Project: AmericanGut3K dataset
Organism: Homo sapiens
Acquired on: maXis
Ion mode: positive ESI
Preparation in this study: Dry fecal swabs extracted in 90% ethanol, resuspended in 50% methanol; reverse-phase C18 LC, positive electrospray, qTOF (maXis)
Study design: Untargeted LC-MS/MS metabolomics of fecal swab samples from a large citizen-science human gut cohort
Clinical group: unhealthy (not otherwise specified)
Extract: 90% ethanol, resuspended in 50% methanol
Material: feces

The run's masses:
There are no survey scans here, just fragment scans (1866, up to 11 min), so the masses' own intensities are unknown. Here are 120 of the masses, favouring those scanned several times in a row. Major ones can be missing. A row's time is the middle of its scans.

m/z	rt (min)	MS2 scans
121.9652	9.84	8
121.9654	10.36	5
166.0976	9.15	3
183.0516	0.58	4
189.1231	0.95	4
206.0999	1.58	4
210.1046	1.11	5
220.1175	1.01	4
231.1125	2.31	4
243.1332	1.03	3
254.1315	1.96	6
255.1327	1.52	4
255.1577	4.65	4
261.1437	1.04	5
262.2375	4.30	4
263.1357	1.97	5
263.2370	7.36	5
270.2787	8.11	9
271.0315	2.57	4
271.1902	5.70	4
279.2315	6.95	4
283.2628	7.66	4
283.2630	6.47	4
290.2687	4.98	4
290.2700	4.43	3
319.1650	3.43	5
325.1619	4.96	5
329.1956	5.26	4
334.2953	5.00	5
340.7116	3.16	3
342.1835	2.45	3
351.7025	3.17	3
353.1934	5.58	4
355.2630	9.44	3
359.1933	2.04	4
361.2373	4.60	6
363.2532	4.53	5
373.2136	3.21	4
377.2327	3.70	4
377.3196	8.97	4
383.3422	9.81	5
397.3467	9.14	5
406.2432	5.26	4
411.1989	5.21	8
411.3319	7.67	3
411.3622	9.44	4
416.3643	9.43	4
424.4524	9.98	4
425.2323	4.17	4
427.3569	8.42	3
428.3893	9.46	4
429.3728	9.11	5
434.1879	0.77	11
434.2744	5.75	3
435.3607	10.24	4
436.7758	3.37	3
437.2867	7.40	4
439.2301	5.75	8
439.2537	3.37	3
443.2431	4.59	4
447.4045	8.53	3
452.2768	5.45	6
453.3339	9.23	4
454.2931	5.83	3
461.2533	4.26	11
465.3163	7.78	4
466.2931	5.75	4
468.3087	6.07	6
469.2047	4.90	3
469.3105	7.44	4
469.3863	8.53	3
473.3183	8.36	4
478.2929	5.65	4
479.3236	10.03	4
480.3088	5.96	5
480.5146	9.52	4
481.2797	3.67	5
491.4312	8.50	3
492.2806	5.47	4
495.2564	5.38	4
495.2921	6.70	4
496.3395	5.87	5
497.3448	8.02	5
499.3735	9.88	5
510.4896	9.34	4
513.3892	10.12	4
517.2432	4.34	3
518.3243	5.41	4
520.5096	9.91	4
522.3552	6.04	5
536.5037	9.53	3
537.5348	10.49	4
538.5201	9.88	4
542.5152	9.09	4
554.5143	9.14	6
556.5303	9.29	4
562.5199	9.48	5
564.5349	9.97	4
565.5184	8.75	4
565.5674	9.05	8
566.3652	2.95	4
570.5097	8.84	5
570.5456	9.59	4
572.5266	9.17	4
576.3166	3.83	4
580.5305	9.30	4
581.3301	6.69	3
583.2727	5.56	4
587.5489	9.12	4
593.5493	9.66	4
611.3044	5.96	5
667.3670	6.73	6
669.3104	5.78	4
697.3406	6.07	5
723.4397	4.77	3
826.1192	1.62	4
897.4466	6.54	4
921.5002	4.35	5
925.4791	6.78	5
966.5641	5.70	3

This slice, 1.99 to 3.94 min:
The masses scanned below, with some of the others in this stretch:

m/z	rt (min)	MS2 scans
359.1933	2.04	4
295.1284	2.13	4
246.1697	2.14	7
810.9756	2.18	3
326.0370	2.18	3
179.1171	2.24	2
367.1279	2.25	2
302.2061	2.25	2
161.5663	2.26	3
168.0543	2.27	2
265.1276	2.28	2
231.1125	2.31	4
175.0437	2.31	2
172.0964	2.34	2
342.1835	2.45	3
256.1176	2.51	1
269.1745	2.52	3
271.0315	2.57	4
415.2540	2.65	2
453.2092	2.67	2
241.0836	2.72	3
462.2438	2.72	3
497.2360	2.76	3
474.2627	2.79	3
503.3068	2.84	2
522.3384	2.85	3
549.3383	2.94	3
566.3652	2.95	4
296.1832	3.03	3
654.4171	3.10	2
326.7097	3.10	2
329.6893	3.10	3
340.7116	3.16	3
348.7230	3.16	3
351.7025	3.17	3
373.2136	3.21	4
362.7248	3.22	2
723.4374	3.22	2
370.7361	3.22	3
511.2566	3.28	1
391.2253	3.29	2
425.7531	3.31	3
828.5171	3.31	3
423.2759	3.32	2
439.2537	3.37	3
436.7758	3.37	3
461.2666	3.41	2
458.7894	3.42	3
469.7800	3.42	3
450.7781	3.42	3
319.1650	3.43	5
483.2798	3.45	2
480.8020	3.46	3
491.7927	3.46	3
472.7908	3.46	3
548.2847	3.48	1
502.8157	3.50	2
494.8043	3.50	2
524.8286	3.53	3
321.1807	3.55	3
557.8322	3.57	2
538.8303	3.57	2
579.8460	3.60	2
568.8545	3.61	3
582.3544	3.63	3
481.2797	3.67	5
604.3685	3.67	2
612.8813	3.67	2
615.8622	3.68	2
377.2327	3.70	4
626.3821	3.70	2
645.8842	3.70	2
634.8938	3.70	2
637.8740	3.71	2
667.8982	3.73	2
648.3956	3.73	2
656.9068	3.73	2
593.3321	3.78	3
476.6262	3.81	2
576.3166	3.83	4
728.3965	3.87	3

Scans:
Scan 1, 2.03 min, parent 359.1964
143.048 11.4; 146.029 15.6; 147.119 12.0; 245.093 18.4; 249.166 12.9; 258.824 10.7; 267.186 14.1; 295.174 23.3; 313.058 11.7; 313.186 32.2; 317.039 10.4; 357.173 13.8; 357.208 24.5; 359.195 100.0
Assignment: Best ion formula, uncertain: C20H27N2O4+.

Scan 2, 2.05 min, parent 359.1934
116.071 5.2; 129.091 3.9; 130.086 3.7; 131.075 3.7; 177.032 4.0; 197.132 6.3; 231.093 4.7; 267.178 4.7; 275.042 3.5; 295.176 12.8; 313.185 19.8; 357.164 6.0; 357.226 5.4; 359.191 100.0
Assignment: Precursor loses CH2O2 + H2O to 295.176. Fragments with one fitting formula: 130.086 C6H12NO2+, 129.091 C7H13O2+. No confident formula. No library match.

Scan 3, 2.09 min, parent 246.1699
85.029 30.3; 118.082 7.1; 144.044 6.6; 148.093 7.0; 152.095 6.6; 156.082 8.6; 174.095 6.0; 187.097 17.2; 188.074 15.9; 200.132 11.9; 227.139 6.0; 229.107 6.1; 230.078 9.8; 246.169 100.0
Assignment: Best ion formula, uncertain: C12H24NO4+.

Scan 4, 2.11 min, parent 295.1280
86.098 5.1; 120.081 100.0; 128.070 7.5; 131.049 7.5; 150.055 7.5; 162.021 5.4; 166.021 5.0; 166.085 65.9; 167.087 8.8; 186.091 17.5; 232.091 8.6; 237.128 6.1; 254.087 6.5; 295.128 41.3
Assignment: Level 3: C14H18N2O5 | [M+H]+ | Glutamylphenylalanine or isomer | C(=O)(CCC(N)C(=O)O)NC(Cc1ccccc1)C(=O)O.
Peak assignments: 120.081: C8H10N+; 131.049: C9H7O+; 166.085: C9H12NO2+; 186.091: C12H12NO+; 295.128: C14H19N2O5+ precursor

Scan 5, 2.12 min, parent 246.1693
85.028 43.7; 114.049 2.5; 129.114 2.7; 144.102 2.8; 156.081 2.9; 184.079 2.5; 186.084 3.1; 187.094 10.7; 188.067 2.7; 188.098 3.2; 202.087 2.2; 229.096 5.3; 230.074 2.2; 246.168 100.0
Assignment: Composition C12H24NO4+; not identified further. Confidence 0.99.
Peak assignments: 85.028: C4H5O2+; 144.102: C7H14NO2+; 246.168: C12H24NO4+ precursor

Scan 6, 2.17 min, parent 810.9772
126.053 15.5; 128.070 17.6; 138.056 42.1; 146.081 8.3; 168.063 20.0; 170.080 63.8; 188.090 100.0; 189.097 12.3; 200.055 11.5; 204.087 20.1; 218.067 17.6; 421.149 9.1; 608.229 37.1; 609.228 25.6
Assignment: Fragments with one fitting formula: 146.081 C6H12NO3+, 128.070 C6H10NO2+. No confident formula. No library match.

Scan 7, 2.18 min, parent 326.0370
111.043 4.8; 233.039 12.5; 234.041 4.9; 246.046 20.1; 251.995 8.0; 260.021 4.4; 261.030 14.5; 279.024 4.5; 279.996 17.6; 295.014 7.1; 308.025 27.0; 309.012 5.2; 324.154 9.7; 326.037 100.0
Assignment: Best ion formula, uncertain: C11H12N5O3S2+. A better scan would help confirm this.

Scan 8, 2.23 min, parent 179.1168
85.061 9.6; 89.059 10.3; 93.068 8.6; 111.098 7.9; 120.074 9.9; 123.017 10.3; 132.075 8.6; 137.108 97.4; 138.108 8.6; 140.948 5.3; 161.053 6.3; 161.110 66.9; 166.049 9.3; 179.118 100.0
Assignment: Best ion formula, uncertain: C10H15N2O+. A better scan would help confirm this.

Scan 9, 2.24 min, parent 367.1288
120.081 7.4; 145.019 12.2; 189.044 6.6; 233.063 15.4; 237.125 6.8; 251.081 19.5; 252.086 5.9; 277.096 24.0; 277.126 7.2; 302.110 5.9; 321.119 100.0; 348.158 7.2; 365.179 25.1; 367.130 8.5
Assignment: Best ion formula, uncertain: C20H19N2O5+. A better scan would help confirm this.

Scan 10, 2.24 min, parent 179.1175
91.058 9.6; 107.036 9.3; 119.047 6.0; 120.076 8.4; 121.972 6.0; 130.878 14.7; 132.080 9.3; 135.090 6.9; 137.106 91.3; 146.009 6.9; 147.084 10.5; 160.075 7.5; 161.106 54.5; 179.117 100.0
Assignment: Composition C10H15N2O+; not identified further. A better scan would help confirm this. Confidence 0.95.
Peak assignments: 107.036: C6H5NO+•; 132.080: C9H10N+ (CH5NO lost); 135.090: C8H11N2+ (C2H4O lost); 137.106: C8H13N2+ (C2H2O lost); 161.106: C10H13N2+ (H2O lost); 179.117: C10H15N2O+ precursor

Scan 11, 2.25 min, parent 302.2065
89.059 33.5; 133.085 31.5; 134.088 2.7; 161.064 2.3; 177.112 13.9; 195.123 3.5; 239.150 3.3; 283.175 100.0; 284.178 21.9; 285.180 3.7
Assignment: Probably not a sample metabolite as such: magnesium adduct ion, MgC16H31O2Na+. Confidence 0.53.

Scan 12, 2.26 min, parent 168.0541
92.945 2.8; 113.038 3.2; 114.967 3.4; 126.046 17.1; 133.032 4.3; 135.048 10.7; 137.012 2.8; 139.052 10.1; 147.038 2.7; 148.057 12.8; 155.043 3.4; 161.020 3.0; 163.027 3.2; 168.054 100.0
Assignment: Precursor loses CH5N to 137.012. Fragments with one fitting formula: 113.038 C9H5+. No confident formula. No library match.

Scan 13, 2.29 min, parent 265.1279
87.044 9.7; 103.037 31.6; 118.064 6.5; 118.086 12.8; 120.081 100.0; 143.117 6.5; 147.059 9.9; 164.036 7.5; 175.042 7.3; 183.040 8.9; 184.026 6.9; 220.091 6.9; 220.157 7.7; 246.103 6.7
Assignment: Fragments with one fitting formula: 120.081 C8H10N+, 118.086 C5H12NO2+, 118.064 C8H8N+, 87.044 C4H7O2+. No confident formula. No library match.

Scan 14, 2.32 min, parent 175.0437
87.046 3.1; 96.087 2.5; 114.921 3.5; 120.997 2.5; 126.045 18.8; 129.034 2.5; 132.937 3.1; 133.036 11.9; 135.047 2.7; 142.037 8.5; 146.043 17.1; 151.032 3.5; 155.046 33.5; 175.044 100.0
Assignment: No confident formula. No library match.

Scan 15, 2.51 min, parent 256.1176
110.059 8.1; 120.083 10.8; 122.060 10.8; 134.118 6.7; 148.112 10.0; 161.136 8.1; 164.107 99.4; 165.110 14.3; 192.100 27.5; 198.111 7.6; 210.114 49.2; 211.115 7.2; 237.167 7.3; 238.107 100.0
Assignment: Best ion formula, uncertain: C12H18NO5+. This ion alone may not settle the call. Confidence 0.55.
Peak assignments: 122.060: C7H8NO+; 148.112: C10H14N+; 164.107: C10H14NO+ (C2H4O4 lost); 198.111: C10H16NO3+ (C2H2O2 lost); 238.107: C12H16NO4+ (H2O lost)

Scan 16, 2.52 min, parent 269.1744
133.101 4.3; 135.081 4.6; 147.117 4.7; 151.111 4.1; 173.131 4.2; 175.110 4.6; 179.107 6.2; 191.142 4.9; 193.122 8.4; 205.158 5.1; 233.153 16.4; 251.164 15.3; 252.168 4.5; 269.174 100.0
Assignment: Level 3: related to the [M+H]+ ion of 14-Hydroxy-Parthenolide, C=C1C(=O)OC2C1CCC(CO)=CCCC1(C)OC21, with +H4 (+4.0313 Da). 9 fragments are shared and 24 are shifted. Ion C15H25O4+, neutral C15H24O4. The formula is firmer than the structure.
Peak assignments: 133.101: C10H13+; 147.117: C11H15+; 151.111: C10H15O+; 173.131: C13H17+; 191.142: C13H19O+ (C2H6O3 lost); 193.122: C12H17O2+ (C3H8O2 lost); 205.158: C14H21O+ (CH2O2 + H2O lost); 233.153: C15H21O2+ (2 H2O lost); 251.164: C15H23O3+ (H2O lost); 269.174: C15H25O4+ precursor

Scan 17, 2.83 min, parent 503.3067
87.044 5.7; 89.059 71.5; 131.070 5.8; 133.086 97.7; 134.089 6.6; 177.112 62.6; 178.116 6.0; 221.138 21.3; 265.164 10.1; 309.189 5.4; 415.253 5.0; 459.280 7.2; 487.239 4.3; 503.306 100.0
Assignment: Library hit: undecaethylene glycol; C22H46O12; [M+H]+; OCCOCCOCCOCCOCCOCCOCCOCCOCCOCCOCCO. Belongs to Organooxygen compounds.
Peak assignments: 87.044: C4H7O2+; 89.059: C4H9O2+ from *CCOCCO; 131.070: C6H11O3+; 133.086: C6H13O3+ from *CCOCCOCCO; 177.112: C8H17O4+ from *CCOCCOCCOCCO; 221.138: C10H21O5+ from *CCOCCOCCOCCOCCO; 265.164: C12H25O6+ from *CCOCCOCCOCCOCCOCCO; 503.306: C22H47O12+ precursor

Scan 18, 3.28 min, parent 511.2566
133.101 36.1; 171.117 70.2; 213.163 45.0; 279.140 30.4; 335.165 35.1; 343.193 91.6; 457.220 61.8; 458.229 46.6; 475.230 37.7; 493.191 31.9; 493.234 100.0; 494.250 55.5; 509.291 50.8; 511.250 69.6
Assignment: Fragments with one fitting formula: 171.117 C13H15+, 133.101 C10H13+. No confident formula. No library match.

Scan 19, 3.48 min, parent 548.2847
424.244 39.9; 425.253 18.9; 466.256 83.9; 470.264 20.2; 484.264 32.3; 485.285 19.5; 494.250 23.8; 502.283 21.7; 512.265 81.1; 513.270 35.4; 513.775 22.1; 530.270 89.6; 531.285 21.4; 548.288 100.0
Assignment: No confident formula. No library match.

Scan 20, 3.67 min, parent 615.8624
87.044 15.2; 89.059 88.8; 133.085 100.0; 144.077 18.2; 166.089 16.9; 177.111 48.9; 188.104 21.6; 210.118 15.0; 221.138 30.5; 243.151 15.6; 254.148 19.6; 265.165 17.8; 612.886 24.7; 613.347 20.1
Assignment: Fragments with one fitting formula: 89.059 C4H9O2+, 87.044 C4H7O2+. No confident formula. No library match.

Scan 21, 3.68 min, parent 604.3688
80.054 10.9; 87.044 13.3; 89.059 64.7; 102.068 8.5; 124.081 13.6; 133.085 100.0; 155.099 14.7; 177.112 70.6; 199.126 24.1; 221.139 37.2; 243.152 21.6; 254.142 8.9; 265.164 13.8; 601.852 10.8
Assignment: Best ion formula, uncertain: C30H54NO11+. A better scan would help confirm this. Confidence 0.85.
Peak assignments: 87.044: C4H7O2+; 89.059: C4H9O2+; 133.085: C6H13O3+; 177.112: C8H17O4+; 265.164: C12H25O6+

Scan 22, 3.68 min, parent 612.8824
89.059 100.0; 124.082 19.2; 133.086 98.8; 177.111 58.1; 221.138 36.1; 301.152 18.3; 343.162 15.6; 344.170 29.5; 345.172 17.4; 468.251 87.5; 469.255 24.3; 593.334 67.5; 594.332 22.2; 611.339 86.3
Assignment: Fragments with one fitting formula: 133.086 C6H13O3+, 89.059 C4H9O2+. No confident formula. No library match.

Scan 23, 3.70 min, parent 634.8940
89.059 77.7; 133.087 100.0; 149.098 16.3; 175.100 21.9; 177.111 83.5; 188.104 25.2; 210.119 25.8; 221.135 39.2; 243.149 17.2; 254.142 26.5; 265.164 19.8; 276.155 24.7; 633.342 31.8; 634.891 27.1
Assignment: Fragments with one fitting formula: 89.059 C4H9O2+. No confident formula. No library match.

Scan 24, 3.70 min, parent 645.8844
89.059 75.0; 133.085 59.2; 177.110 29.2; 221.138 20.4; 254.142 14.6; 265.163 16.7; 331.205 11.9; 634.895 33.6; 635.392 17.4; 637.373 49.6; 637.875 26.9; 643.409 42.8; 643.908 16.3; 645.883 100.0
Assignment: Fragments with one fitting formula: 89.059 C4H9O2+. No confident formula. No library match.

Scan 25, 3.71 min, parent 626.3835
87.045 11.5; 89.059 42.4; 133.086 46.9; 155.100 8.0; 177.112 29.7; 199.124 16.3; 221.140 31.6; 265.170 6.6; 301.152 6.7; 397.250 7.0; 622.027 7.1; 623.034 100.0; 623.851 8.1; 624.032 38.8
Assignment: Fragments with one fitting formula: 133.086 C6H13O3+, 89.059 C4H9O2+. No confident formula. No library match.

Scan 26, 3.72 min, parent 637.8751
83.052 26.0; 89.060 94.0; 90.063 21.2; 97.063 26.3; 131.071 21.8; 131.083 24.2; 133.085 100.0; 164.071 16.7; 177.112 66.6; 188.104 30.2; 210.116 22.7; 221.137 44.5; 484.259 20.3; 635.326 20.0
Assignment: Fragments with one fitting formula: 131.071 C6H11O3+, 89.060 C4H9O2+. No confident formula. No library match.

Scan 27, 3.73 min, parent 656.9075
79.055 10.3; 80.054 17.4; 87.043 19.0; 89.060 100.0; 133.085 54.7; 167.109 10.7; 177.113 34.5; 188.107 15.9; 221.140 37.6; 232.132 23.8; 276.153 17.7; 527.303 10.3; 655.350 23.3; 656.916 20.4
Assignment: Fragments with one fitting formula: 89.060 C4H9O2+, 87.043 C4H7O2+. No confident formula. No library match.

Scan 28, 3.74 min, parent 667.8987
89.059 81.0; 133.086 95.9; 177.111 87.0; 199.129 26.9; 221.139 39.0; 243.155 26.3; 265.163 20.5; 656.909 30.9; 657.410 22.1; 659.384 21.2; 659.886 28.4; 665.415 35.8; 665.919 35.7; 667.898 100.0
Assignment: Fragments with one fitting formula: 133.086 C6H13O3+, 89.059 C4H9O2+. No confident formula. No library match.

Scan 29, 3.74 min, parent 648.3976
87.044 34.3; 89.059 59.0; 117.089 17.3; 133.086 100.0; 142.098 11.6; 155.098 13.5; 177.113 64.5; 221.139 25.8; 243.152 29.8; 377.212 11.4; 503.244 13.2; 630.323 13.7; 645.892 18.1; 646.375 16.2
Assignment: Best ion formula, uncertain: C32H58NO12+. A better scan would help confirm this. Confidence 0.82.
Peak assignments: 87.044: C4H7O2+; 89.059: C4H9O2+; 133.086: C6H13O3+; 177.113: C11H15NO+•

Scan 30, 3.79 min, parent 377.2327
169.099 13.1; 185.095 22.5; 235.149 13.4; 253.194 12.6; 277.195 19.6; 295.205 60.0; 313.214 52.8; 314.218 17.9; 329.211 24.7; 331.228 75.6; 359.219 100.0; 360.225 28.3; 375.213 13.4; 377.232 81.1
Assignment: Likely formula C22H32O5 ([M+H]+, ion C22H33O5+). Confidence 0.92.
Peak assignments: 185.095: C13H13O+; 253.194: C19H25+; 277.195: C21H25+; 295.205: C21H27O+; 313.214: C21H29O2+ (CH2O2 + H2O lost); 329.211: C21H29O3+ (CH4O2 lost); 359.219: C22H31O4+ (H2O lost); 377.232: C22H33O5+ precursor

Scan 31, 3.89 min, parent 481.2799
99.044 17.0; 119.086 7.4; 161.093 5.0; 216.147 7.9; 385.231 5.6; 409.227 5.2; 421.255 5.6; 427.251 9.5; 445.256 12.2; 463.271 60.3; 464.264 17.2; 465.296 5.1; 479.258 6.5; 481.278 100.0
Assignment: Best ion formula, uncertain: C26H41O8+. A better scan would help confirm this.

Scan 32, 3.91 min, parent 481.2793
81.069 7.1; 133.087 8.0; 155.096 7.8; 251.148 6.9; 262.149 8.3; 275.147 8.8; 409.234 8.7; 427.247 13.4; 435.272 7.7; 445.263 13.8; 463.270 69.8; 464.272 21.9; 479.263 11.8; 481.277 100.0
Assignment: Best ion formula, uncertain: C26H41O8+. A better scan would help confirm this.

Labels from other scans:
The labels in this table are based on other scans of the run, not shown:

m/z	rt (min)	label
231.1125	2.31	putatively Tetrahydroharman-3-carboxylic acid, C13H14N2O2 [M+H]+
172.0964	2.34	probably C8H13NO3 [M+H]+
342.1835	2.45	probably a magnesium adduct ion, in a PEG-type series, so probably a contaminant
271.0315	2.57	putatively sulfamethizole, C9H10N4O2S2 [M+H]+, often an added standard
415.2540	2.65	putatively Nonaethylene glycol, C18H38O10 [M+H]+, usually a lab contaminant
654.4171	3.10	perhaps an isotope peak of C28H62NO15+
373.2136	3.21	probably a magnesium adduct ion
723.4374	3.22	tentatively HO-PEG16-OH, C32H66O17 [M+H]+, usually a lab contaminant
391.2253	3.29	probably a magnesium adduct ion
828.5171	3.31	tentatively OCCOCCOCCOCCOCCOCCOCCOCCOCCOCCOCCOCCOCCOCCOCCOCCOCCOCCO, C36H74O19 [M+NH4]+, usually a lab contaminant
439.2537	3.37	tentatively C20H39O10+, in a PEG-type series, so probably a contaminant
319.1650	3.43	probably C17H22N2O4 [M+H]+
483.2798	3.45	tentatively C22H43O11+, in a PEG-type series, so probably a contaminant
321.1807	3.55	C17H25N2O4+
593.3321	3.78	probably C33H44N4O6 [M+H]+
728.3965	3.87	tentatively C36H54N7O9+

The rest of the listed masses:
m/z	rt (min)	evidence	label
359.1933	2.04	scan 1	tentatively C20H27N2O4+
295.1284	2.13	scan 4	tentatively Glutamylphenylalanine or an isomer, C14H18N2O5 [M+H]+
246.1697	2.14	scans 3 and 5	tentatively C12H24NO4+
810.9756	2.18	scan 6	unassigned
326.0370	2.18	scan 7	tentatively C11H12N5O3S2+
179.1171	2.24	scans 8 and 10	tentatively C10H15N2O+
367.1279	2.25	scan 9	tentatively C20H19N2O5+
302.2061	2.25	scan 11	probably a magnesium adduct ion
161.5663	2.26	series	probably a PEG-type polymer or detergent, one of a series 44.026 Da apart in neutral mass
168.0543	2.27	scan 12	unassigned
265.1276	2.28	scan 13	unassigned
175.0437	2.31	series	probably a PEG-type polymer or detergent, one of a series 44.026 Da apart in neutral mass
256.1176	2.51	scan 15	tentatively C12H18NO5+
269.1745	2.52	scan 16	probably C15H24O4 [M+H]+
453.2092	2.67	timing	probably [M+K]+ of the molecule that gives 415.2540 (putatively Nonaethylene glycol), usually a lab contaminant
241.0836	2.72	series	probably a PEG-type polymer or detergent, one of a series 44.026 Da apart in neutral mass
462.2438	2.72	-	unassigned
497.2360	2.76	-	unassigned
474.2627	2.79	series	probably a PEG-type polymer or detergent, one of a series 44.026 Da apart in neutral mass
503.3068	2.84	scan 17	putatively undecaethylene glycol, C22H46O12 [M+H]+, usually a lab contaminant
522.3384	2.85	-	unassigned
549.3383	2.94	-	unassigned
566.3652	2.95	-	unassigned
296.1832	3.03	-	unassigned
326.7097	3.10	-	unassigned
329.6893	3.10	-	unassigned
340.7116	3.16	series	probably a PEG-type polymer or detergent, one of a series 44.026 Da apart in neutral mass
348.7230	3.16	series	probably a PEG-type polymer or detergent, one of a series 44.026 Da apart in neutral mass
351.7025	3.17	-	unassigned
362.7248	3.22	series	probably a PEG-type polymer or detergent, one of a series 44.026 Da apart in neutral mass
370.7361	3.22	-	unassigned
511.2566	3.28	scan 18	unassigned
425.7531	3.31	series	probably a PEG-type polymer or detergent, one of a series 44.026 Da apart in neutral mass
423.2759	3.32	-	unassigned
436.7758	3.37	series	probably a PEG-type polymer or detergent, one of a series 44.026 Da apart in neutral mass
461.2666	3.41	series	probably a PEG-type polymer or detergent, one of a series 44.026 Da apart in neutral mass
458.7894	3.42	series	probably a PEG-type polymer or detergent, one of a series 44.026 Da apart in neutral mass
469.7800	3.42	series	probably a PEG-type polymer or detergent, one of a series 44.026 Da apart in neutral mass
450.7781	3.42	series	probably a PEG-type polymer or detergent, one of a series 44.026 Da apart in neutral mass
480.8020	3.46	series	probably a PEG-type polymer or detergent, one of a series 44.026 Da apart in neutral mass
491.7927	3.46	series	probably a PEG-type polymer or detergent, one of a series 44.026 Da apart in neutral mass
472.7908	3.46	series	probably a PEG-type polymer or detergent, one of a series 44.026 Da apart in neutral mass
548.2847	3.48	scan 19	unassigned
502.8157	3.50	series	probably a PEG-type polymer or detergent, one of a series 44.026 Da apart in neutral mass
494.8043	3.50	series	probably a PEG-type polymer or detergent, one of a series 44.026 Da apart in neutral mass
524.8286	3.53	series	probably a PEG-type polymer or detergent, one of a series 44.026 Da apart in neutral mass
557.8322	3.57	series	probably a PEG-type polymer or detergent, one of a series 44.026 Da apart in neutral mass
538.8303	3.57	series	probably a PEG-type polymer or detergent, one of a series 44.026 Da apart in neutral mass
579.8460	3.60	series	probably a PEG-type polymer or detergent, one of a series 44.026 Da apart in neutral mass
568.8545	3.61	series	probably a PEG-type polymer or detergent, one of a series 44.026 Da apart in neutral mass
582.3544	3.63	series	probably a PEG-type polymer or detergent, one of a series 44.026 Da apart in neutral mass
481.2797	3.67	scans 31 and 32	tentatively C26H41O8+
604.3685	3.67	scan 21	tentatively C30H54NO11+, in a PEG-type series, so probably a contaminant
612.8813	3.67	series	probably a PEG-type polymer or detergent, one of a series 44.026 Da apart in neutral mass
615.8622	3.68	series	probably a PEG-type polymer or detergent, one of a series 44.026 Da apart in neutral mass
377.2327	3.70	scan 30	probably C22H32O5 [M+H]+
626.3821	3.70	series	probably a PEG-type polymer or detergent, one of a series 44.026 Da apart in neutral mass
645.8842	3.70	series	probably a PEG-type polymer or detergent, one of a series 44.026 Da apart in neutral mass
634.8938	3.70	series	probably a PEG-type polymer or detergent, one of a series 44.026 Da apart in neutral mass
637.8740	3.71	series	probably a PEG-type polymer or detergent, one of a series 44.026 Da apart in neutral mass
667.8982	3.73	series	probably a PEG-type polymer or detergent, one of a series 44.026 Da apart in neutral mass
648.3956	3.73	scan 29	tentatively C32H58NO12+, in a PEG-type series, so probably a contaminant
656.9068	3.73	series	probably a PEG-type polymer or detergent, one of a series 44.026 Da apart in neutral mass
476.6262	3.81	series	probably a PEG-type polymer or detergent, one of a series 44.026 Da apart in neutral mass
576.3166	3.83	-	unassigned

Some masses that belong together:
- At 2.65 min, 2 masses probably come from one molecule, putatively Nonaethylene glycol (C18H38O10), usually a lab contaminant: 415.2540 [M+H]+ and 453.2092 [M+K]+.